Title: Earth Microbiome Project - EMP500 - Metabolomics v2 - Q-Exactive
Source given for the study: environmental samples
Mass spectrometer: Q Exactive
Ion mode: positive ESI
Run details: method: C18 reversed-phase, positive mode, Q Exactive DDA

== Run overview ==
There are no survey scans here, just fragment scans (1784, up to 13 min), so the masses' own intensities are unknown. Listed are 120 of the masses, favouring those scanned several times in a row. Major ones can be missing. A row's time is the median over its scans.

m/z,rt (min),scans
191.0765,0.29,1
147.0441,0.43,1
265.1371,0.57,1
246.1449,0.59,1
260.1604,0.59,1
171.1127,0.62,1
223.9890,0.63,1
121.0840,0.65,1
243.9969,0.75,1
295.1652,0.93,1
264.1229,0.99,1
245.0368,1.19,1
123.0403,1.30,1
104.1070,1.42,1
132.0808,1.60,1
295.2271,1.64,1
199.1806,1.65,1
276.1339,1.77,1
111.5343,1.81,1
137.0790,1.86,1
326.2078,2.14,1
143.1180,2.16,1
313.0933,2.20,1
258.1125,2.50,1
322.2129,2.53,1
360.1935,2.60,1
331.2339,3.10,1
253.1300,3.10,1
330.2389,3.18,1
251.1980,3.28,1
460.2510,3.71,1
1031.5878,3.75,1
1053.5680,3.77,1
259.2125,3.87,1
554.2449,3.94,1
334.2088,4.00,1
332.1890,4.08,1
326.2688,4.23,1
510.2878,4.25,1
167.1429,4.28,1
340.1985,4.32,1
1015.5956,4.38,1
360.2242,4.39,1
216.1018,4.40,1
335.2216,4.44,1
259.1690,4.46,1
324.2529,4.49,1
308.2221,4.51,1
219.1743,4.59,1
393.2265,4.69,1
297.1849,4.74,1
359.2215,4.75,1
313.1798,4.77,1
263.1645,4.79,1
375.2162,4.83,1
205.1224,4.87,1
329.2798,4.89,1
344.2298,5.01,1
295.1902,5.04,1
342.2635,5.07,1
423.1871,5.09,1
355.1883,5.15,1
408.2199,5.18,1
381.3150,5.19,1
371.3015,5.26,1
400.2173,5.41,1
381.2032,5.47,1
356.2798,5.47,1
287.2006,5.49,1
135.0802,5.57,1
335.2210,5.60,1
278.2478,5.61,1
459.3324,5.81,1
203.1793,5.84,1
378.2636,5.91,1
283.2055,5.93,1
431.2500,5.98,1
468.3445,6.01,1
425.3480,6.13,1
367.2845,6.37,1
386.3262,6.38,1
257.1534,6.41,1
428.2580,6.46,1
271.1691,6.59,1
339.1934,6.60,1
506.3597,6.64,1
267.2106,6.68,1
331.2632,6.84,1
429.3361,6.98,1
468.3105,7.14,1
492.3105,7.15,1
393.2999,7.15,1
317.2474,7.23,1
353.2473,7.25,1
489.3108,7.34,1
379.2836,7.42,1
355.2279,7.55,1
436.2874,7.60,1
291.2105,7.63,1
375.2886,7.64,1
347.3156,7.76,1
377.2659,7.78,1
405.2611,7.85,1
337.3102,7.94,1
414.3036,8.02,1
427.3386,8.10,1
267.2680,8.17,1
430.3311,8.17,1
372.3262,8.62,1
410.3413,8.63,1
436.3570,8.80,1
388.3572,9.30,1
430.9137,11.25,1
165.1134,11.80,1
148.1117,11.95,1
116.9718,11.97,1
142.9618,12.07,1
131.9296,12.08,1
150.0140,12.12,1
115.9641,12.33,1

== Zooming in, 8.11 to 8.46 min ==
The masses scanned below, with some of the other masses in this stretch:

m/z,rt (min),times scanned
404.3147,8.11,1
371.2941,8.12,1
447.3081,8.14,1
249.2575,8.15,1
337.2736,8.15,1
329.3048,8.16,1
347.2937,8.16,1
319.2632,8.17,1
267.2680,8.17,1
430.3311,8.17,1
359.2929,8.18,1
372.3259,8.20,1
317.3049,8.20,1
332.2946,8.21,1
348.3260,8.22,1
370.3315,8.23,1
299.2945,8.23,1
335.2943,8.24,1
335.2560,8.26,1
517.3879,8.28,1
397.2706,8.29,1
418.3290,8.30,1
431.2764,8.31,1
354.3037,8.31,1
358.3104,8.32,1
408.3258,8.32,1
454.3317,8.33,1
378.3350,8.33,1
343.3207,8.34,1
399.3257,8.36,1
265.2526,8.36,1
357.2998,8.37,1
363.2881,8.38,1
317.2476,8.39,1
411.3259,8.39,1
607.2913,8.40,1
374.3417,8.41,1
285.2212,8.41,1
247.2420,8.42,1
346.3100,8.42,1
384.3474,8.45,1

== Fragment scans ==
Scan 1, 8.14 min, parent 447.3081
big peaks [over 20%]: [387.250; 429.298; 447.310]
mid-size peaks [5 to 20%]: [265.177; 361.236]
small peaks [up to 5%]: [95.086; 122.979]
Tentative composition C25H44NaO5+. Confidence 0.56.
Fragment ions:
447.310 C25H44NaO5+ (precursor)
429.298 C25H42NaO4+ loss of H2O
387.250 C22H36NaO4+ loss of C3H8O
361.236 C20H34NaO4+ loss of C5H10O
265.177 C14H26NaO3+

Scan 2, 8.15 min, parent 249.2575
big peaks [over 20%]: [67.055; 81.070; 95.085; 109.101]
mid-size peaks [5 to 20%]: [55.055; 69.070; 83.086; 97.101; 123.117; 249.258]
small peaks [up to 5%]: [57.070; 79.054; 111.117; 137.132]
The ion is C18H33+. Confidence 1.00.
Fragment ions:
249.258 C18H33+ (precursor)
137.132 C10H17+
123.117 C9H15+
111.117 C8H15+
109.101 C8H13+
97.101 C7H13+
95.085 C7H11+
83.086 C6H11+
81.070 C6H9+
69.070 C5H9+
67.055 C5H7+
55.055 C4H7+

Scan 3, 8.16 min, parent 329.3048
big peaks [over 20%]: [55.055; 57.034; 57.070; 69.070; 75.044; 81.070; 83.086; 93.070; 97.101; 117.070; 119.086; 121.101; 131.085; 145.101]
Tentative composition C20H41O3+. Confidence 0.84.
Structure candidates for C20H40O3 [M+H]+, most likely first:
27% Glycol stearate, CCCCCCCCCCCCCCCCCC(=O)OCCO
5% ethyl 12-hydroxyoctadecanoate, CCCCCCC(O)CCCCCCCCCCC(=O)OCC
5% 6-hydroxyicosanoic acid, CCCCCCCCCCCCCCC(O)CCCCC(=O)O
63% not listed
Fragment ions:
121.101 C9H13+
119.086 C9H11+
97.101 C7H13+
93.070 C7H9+
83.086 C6H11+
81.070 C6H9+
75.044 C3H7O2+
69.070 C5H9+
57.070 C4H9+
57.034 C3H5O+
55.055 C4H7+

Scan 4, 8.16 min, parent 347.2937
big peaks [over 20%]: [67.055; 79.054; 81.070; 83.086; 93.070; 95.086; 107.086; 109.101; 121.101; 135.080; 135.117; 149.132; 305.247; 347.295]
A weak lead: FA 23:4, C23H38O2, [M+H]+. Confidence 0.69.
Fragment ions:
347.295 C23H39O2+ (precursor)
305.247 C20H33O2+ loss of C3H6
149.132 C11H17+
135.117 C10H15+
135.080 C9H11O+
121.101 C9H13+
109.101 C8H13+
107.086 C8H11+
95.086 C7H11+
93.070 C7H9+
83.086 C6H11+
81.070 C6H9+
79.054 C6H7+
67.055 C5H7+

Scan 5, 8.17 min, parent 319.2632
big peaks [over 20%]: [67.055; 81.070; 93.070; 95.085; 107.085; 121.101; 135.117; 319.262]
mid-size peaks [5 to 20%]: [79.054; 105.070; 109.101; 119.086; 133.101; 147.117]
A weak lead: FA 20:3;O methyl ester, C21H36O3, [M+H-H2O]+. Confidence 0.72.
Fragment ions:
319.262 C21H35O2+ (precursor)
147.117 C11H15+
135.117 C10H15+
133.101 C10H13+
121.101 C9H13+
119.086 C9H11+
109.101 C8H13+
107.085 C8H11+
105.070 C8H9+
95.085 C7H11+
93.070 C7H9+
81.070 C6H9+
79.054 C6H7+
67.055 C5H7+

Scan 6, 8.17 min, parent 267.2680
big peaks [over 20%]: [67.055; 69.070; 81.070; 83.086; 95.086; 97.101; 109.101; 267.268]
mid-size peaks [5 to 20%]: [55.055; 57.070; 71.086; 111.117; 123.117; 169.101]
The ion is C18H35O+. Confidence 1.00. Class: Fatty Acyls.
Fragment ions:
267.268 C18H35O+ (precursor)
123.117 C9H15+
111.117 C8H15+
109.101 C8H13+
97.101 C7H13+
95.086 C7H11+
83.086 C6H11+
81.070 C6H9+
71.086 C5H11+
69.070 C5H9+
67.055 C5H7+
57.070 C4H9+
55.055 C4H7+

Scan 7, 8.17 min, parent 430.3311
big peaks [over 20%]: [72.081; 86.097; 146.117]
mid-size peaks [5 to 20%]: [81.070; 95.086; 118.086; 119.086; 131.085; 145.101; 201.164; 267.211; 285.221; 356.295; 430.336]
The ion is C27H44NO3+. Confidence 0.94.
Fragment ions:
430.336 C27H44NO3+ (precursor)
356.295 C24H38NO+ loss of C3H6O2
285.221 C20H29O+
267.211 C20H27+
201.164 C15H21+
146.117 C7H16NO2+
145.101 C11H13+
131.085 C10H11+
119.086 C9H11+
118.086 C5H12NO2+
95.086 C7H11+
86.097 C5H12N+
81.070 C6H9+
72.081 C4H10N+

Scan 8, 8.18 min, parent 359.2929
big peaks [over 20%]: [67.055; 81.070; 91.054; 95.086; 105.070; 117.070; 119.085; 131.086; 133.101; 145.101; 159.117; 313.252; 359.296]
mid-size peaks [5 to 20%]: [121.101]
A weak lead: FA 22:4;O ethyl ester, C24H40O3, [M+H-H2O]+. Confidence 0.65.
Fragment ions:
359.296 C24H39O2+ (precursor)
313.252 C22H33O+ loss of C2H6O
159.117 C12H15+
145.101 C11H13+
133.101 C10H13+
131.086 C10H11+
121.101 C9H13+
119.085 C9H11+
117.070 C9H9+
105.070 C8H9+
95.086 C7H11+
91.054 C7H7+
81.070 C6H9+
67.055 C5H7+

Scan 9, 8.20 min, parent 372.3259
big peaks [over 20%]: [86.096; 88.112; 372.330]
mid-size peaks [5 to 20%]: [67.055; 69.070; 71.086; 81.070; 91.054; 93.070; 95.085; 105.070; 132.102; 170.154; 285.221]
The ion is C25H42NO+. Confidence 1.00. Class: Fatty Acyls.
Structure candidates, most likely first:
7% amylamine-C20:5, CCC=CCC=CCC=CCC=CCC=CCCCC(=O)NCCCCC as [M+H]+
6% CCCCCNC(=O)CCCC=CCC=CCC=CC=CC(O)CCCCC as [M+H-H2O]+ (in silico)
87% not listed
Fragment ions:
372.330 C25H42NO+ (precursor)
285.221 C20H29O+ loss of C5H13N
170.154 C10H20NO+
105.070 C8H9+
95.085 C7H11+
93.070 C7H9+
91.054 C7H7+
88.112 C5H14N+
86.096 C5H12N+
81.070 C6H9+
71.086 C5H11+
69.070 C5H9+
67.055 C5H7+

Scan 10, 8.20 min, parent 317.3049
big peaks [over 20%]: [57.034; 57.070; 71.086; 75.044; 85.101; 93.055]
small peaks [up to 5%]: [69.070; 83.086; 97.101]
C19H40O3, [M+H]+: MG O-16:0 or an isomer (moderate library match). Compound class: ether monoacylglycerol.
Fragment ions:
97.101 C7H13+
93.055 C3H9O3+
85.101 C6H13+
75.044 C3H7O2+
71.086 C5H11+
69.070 C5H9+
57.070 C4H9+
57.034 C3H5O+

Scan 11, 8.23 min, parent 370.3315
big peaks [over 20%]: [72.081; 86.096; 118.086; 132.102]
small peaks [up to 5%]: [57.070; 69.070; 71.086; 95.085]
C22H44NO3+; most likely C22H43NO3 as [M+H]+. No structure assigned. Confidence 0.99. Class: Carboxylic acids and derivatives.
Fragment ions:
132.102 C6H14NO2+
118.086 C5H12NO2+
86.096 C5H12N+
72.081 C4H10N+
57.070 C4H9+

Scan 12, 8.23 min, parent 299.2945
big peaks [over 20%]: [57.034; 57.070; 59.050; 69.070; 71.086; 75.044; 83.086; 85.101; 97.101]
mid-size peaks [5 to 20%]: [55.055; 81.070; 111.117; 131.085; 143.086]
Appears at about the same time as scan 10, and the two masses fit one molecule, C19H40O3, as [M+H]+ there and [M+H-H2O]+ here. That would make the ion C19H39O2+.
Fragment ions:
111.117 C8H15+
97.101 C7H13+
85.101 C6H13+
83.086 C6H11+
81.070 C6H9+
75.044 C3H7O2+
71.086 C5H11+
69.070 C5H9+
59.050 C3H7O+
57.070 C4H9+
57.034 C3H5O+
55.055 C4H7+

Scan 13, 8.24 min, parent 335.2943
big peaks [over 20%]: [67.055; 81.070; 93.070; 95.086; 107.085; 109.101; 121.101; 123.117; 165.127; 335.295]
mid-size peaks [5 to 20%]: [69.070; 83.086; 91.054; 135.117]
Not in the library, but it fragments like FA 18:3 ethyl ester offset by +28.0313 = +C2H4. Formula C22H38O2, [M+H]+. Probably C2H4 more (chain two carbons longer, or two methyls); the site is not known. The link is tentative.
Fragment ions:
335.295 C22H39O2+ (precursor)
165.127 C11H17O+
135.117 C10H15+
123.117 C9H15+
121.101 C9H13+
109.101 C8H13+
107.085 C8H11+
95.086 C7H11+
93.070 C7H9+
91.054 C7H7+
83.086 C6H11+
81.070 C6H9+
69.070 C5H9+
67.055 C5H7+

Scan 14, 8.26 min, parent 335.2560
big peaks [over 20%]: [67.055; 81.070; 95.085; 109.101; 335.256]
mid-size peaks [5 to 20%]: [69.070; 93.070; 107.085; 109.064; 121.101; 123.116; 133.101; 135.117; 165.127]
C19H36NaO3+; most likely C19H36O3 as [M+Na]+. No structure assigned. Another ion of the same compound would help confirm this. Confidence 0.77.
Fragment ions:
335.256 C19H36NaO3+ (precursor)
165.127 C11H17O+
135.117 C10H15+
133.101 C10H13+
123.116 C9H15+
121.101 C9H13+
109.101 C8H13+
109.064 C7H9O+
107.085 C8H11+
95.085 C7H11+
93.070 C7H9+
81.070 C6H9+
69.070 C5H9+
67.055 C5H7+

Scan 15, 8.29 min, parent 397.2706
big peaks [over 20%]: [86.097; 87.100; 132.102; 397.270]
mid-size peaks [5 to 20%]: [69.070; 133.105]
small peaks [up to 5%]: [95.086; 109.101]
Small ions: 132.102 C6H14NO2+, 86.097 C5H12N+, 69.070 C5H9+. Commonly read as 86.097 (leucine or isoleucine immonium), though other structures fit.

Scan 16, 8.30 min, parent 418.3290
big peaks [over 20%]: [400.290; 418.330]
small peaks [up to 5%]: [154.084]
The ion is C24H45NNaO3+. Another ion of the same compound would help confirm this.

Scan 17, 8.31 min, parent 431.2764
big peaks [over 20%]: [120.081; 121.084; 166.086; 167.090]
Small ions: 166.086 C9H12NO2+, 120.081 C8H10N+. Commonly read as 120.081 (phenylalanine immonium), though other structures fit.

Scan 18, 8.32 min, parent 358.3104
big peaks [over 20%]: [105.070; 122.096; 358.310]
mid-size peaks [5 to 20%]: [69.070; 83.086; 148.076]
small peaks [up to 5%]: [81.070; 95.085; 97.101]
C24H40NO+; most likely C24H39NO as [M+H]+. No structure assigned. Confidence 0.96.
Fragment ions:
358.310 C24H40NO+ (precursor)
148.076 C9H10NO+
122.096 C8H12N+
105.070 C8H9+
83.086 C6H11+
69.070 C5H9+

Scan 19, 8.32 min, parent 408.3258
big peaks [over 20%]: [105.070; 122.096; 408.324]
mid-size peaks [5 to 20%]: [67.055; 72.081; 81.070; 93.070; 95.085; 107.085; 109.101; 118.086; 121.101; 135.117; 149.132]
C28H42NO+; most likely C28H41NO as [M+H]+. No structure assigned. Confidence 0.94. Class: Fatty Acyls.
Fragment ions:
408.324 C28H42NO+ (precursor)
149.132 C11H17+
135.117 C10H15+
122.096 C8H12N+
121.101 C9H13+
109.101 C8H13+
107.085 C8H11+
105.070 C8H9+
95.085 C7H11+
93.070 C7H9+
81.070 C6H9+
72.081 C4H10N+
67.055 C5H7+

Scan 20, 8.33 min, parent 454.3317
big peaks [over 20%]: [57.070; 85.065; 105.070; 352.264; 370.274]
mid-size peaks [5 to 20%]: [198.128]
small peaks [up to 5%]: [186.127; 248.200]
The ion is C29H44NO3+. Confidence 0.98.
Fragment ions:
370.274 C24H36NO2+ loss of C5H8O
352.264 C24H34NO+
198.128 C14H16N+
186.127 C13H16N+
105.070 C8H9+
85.065 C5H9O+
57.070 C4H9+

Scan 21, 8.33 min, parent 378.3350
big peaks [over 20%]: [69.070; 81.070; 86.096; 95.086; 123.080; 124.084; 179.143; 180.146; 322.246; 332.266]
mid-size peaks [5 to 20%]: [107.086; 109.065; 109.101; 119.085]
Small ions: 123.080 C8H11O+, 119.085 C9H11+, 109.101 C8H13+, 109.065 C7H9O+, 107.086 C8H11+, 95.086 C7H11+, 86.096 C5H12N+, 81.070 C6H9+, 69.070 C5H9+. Commonly read as 86.096 (leucine or isoleucine immonium), though other structures fit.

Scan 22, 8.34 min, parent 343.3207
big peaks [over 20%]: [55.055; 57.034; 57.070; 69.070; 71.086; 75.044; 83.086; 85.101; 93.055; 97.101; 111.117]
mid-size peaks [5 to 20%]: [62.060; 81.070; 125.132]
Probably MG O-18:1, C21H42O3, as [M+H]+. Confidence 0.75.
Fragment ions:
125.132 C9H17+
111.117 C8H15+
97.101 C7H13+
93.055 C3H9O3+
85.101 C6H13+
83.086 C6H11+
81.070 C6H9+
75.044 C3H7O2+
71.086 C5H11+
69.070 C5H9+
57.070 C4H9+
57.034 C3H5O+
55.055 C4H7+

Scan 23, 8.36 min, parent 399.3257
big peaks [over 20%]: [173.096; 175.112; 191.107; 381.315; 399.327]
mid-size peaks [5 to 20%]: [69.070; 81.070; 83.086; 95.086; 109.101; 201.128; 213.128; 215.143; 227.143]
C27H43O2+; most likely C27H42O2 as [M+H]+. No structure assigned. Confidence 0.89. Class: Steroids and steroid derivatives.
Structure candidates for C27H42O2 [M+H]+, most likely first:
44% CC(C)CCCC(C)C1CCC2C3=C(CCC21C)C1(C)CCC(O)CC1=CC3=O
6% CC1=C(C=CC2=CCCC3(C)C2CCC3C(C)CCCC(C)C)CC(O)CC1=O
50% not listed
Fragment ions:
399.327 C27H43O2+ (precursor)
381.315 C27H41O+ loss of H2O
227.143 C16H19O+
215.143 C15H19O+
213.128 C15H17O+
201.128 C14H17O+
191.107 C12H15O2+
175.112 C12H15O+
173.096 C12H13O+
109.101 C8H13+
95.086 C7H11+
83.086 C6H11+
81.070 C6H9+
69.070 C5H9+

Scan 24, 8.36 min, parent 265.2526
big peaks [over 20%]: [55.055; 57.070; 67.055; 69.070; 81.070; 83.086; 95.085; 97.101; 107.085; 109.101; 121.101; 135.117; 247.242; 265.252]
The ion is C18H33O+. Confidence 1.00. Class: Fatty Acyls.
Fragment ions:
265.252 C18H33O+ (precursor)
247.242 C18H31+ loss of H2O
135.117 C10H15+
121.101 C9H13+
109.101 C8H13+
107.085 C8H11+
97.101 C7H13+
95.085 C7H11+
83.086 C6H11+
81.070 C6H9+
69.070 C5H9+
67.055 C5H7+
57.070 C4H9+
55.055 C4H7+

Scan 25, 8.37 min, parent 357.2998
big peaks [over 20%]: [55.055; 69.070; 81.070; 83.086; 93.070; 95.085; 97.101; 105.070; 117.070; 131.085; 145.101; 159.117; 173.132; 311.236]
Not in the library, but it fragments like MG 18:3 offset by +4.0313 = +H4. Formula C21H40O4, [M+H]+. The formula is firmer than the structure.
Fragment ions:
173.132 C13H17+
159.117 C12H15+
145.101 C11H13+
131.085 C10H11+
117.070 C9H9+
105.070 C8H9+
97.101 C7H13+
95.085 C7H11+
93.070 C7H9+
83.086 C6H11+
81.070 C6H9+
69.070 C5H9+
55.055 C4H7+

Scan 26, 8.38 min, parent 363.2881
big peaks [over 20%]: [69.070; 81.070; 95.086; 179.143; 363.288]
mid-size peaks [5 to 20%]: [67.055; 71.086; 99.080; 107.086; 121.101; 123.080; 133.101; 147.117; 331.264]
The ion is C23H39O3+. Confidence 0.99.
Structure candidates for C23H38O3 [M+H]+, most likely first:
29% methyl 11-(3,4-dimethyl-5-pentylfuran-2-yl)undec-10-enoate, CCCCCc1oc(C=CCCCCCCCCC(=O)OC)c(C)c1C
71% not listed
Fragment ions:
363.288 C23H39O3+ (precursor)
331.264 C22H35O2+ loss of CH4O
179.143 C12H19O+
147.117 C11H15+
133.101 C10H13+
123.080 C8H11O+
121.101 C9H13+
107.086 C8H11+
99.080 C6H11O+
95.086 C7H11+
81.070 C6H9+
71.086 C5H11+
69.070 C5H9+
67.055 C5H7+

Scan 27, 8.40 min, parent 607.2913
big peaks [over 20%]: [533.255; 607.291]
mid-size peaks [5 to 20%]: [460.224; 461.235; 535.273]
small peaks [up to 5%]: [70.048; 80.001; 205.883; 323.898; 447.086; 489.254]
Tentative composition C36H39N4O5+. Confidence 0.58.
Structure candidates for C36H38N4O5 [M+H]+, most likely first:
25% C=Cc1c(C)c2cc3[nH]c(c(C)c3C=C)c(=O)c3nc(cc4[nH]c(cc1[nH]2)c(C)c4CCC(=O)OC)C(CCC(=O)OC)=C3C
75% not listed
Fragment ions:
607.291 C36H39N4O5+ (precursor)
535.273 C35H37NO4+•
533.255 C33H33N4O3+ loss of C3H6O2
489.254 C33H33N2O2+
460.224 C27H30N3O4+

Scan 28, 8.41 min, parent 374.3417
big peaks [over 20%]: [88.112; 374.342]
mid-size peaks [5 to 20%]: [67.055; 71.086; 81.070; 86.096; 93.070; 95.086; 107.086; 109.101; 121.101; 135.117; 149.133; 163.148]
C25H44NO+; most likely C25H43NO as [M+H]+. No structure assigned. Confidence 0.94. Class: Fatty Acyls.
Structure candidates for C25H43NO [M+H]+, most likely first:
17% CCCCC=CCC=CCC=CCC=CCCCCC(=O)NCCCCC (in silico)
83% not listed
Fragment ions:
374.342 C25H44NO+ (precursor)
163.148 C12H19+
149.133 C11H17+
135.117 C10H15+
121.101 C9H13+
109.101 C8H13+
107.086 C8H11+
95.086 C7H11+
93.070 C7H9+
88.112 C5H14N+
86.096 C5H12N+
81.070 C6H9+
71.086 C5H11+
67.055 C5H7+

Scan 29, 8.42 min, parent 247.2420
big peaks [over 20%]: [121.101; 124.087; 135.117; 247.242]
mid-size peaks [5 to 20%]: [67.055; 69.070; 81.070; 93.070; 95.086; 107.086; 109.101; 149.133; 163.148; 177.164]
The ion is C18H31+. Confidence 1.00.
Structure candidates, most likely first:
16% octadeca-7,9,12-trien-6-ol, CCCCCC=CCC=CC=CC(O)CCCCC as [M+H-H2O]+
8% octadeca-9,12,15-trien-8-ol, CCC=CCC=CCC=CC(O)CCCCCCC as [M+H-H2O]+
6% octadeca-3,6,9,12-tetraene, CCC=CCC=CCC=CCC=CCCCCC as [M+H]+
70% not listed
Fragment ions:
247.242 C18H31+ (precursor)
177.164 C13H21+ loss of C5H10
163.148 C12H19+ loss of C6H12
149.133 C11H17+ loss of C7H14
135.117 C10H15+
121.101 C9H13+
109.101 C8H13+
107.086 C8H11+
95.086 C7H11+
93.070 C7H9+
81.070 C6H9+
69.070 C5H9+
67.055 C5H7+

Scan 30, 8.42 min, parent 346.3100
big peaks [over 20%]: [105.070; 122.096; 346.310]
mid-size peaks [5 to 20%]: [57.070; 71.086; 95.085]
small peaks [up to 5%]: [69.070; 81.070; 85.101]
C23H40NO+; most likely C23H39NO as [M+H]+. No structure assigned. Confidence 0.98. Class: Fatty Acyls.
Structure candidates for C23H39NO [M+H]+, most likely first:
5% N-(2-phenylethyl)pentadecanamide, CCCCCCCCCCCCCCC(=O)NCCc1ccccc1
95% not listed
Fragment ions:
346.310 C23H40NO+ (precursor)
122.096 C8H12N+
105.070 C8H9+
95.085 C7H11+
71.086 C5H11+
57.070 C4H9+

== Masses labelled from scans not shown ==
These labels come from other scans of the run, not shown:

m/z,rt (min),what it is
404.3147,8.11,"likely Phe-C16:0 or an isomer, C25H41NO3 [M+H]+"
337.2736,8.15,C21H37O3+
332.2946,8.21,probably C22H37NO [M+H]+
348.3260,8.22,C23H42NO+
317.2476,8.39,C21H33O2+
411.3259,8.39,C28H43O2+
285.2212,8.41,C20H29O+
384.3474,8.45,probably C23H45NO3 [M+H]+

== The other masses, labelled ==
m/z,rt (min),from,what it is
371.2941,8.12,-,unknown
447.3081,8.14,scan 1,tentatively C25H44NaO5+
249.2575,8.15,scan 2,C18H33+
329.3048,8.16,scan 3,tentatively C20H41O3+
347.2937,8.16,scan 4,"tentatively FA 23:4, C23H38O2 [M+H]+"
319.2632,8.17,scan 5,"tentatively FA 20:3;O methyl ester, C21H36O3 [M+H-H2O]+"
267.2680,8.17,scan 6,C18H35O+
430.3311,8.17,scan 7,C27H44NO3+
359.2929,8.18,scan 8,"tentatively FA 22:4;O ethyl ester, C24H40O3 [M+H-H2O]+"
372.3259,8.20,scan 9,C25H42NO+
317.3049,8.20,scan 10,"tentatively MG O-16:0 or an isomer, C19H40O3 [M+H]+"
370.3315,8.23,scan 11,probably C22H43NO3 [M+H]+
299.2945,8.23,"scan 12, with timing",probably [M+H-H2O]+ of the molecule that gives 317.3049 (tentatively MG O-16:0 or an isomer)
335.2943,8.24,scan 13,probably C22H38O2 [M+H]+
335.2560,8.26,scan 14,probably C19H36O3 [M+Na]+
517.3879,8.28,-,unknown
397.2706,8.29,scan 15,unknown
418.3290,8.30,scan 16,probably C24H45NNaO3+
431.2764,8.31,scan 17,unknown
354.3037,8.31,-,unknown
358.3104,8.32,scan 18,probably C24H39NO [M+H]+
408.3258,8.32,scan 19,probably C28H41NO [M+H]+
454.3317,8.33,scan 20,C29H44NO3+
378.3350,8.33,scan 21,unknown
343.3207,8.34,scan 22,"likely MG O-18:1, C21H42O3 [M+H]+"
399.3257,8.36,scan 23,probably C27H42O2 [M+H]+
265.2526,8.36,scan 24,C18H33O+
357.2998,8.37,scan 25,probably C21H40O4 [M+H]+
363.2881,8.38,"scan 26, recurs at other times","C23H39O3+ (perhaps background, or a peak's tail)"
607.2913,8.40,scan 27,tentatively C36H39N4O5+
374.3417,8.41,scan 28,probably C25H43NO [M+H]+
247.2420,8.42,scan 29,C18H31+
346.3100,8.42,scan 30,probably C23H39NO [M+H]+

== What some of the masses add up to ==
- At 8.20 min, 2 masses probably come from one molecule, tentatively MG O-16:0 or an isomer (C19H40O3): 317.3049 [M+H]+ and 299.2945 [M+H-H2O]+.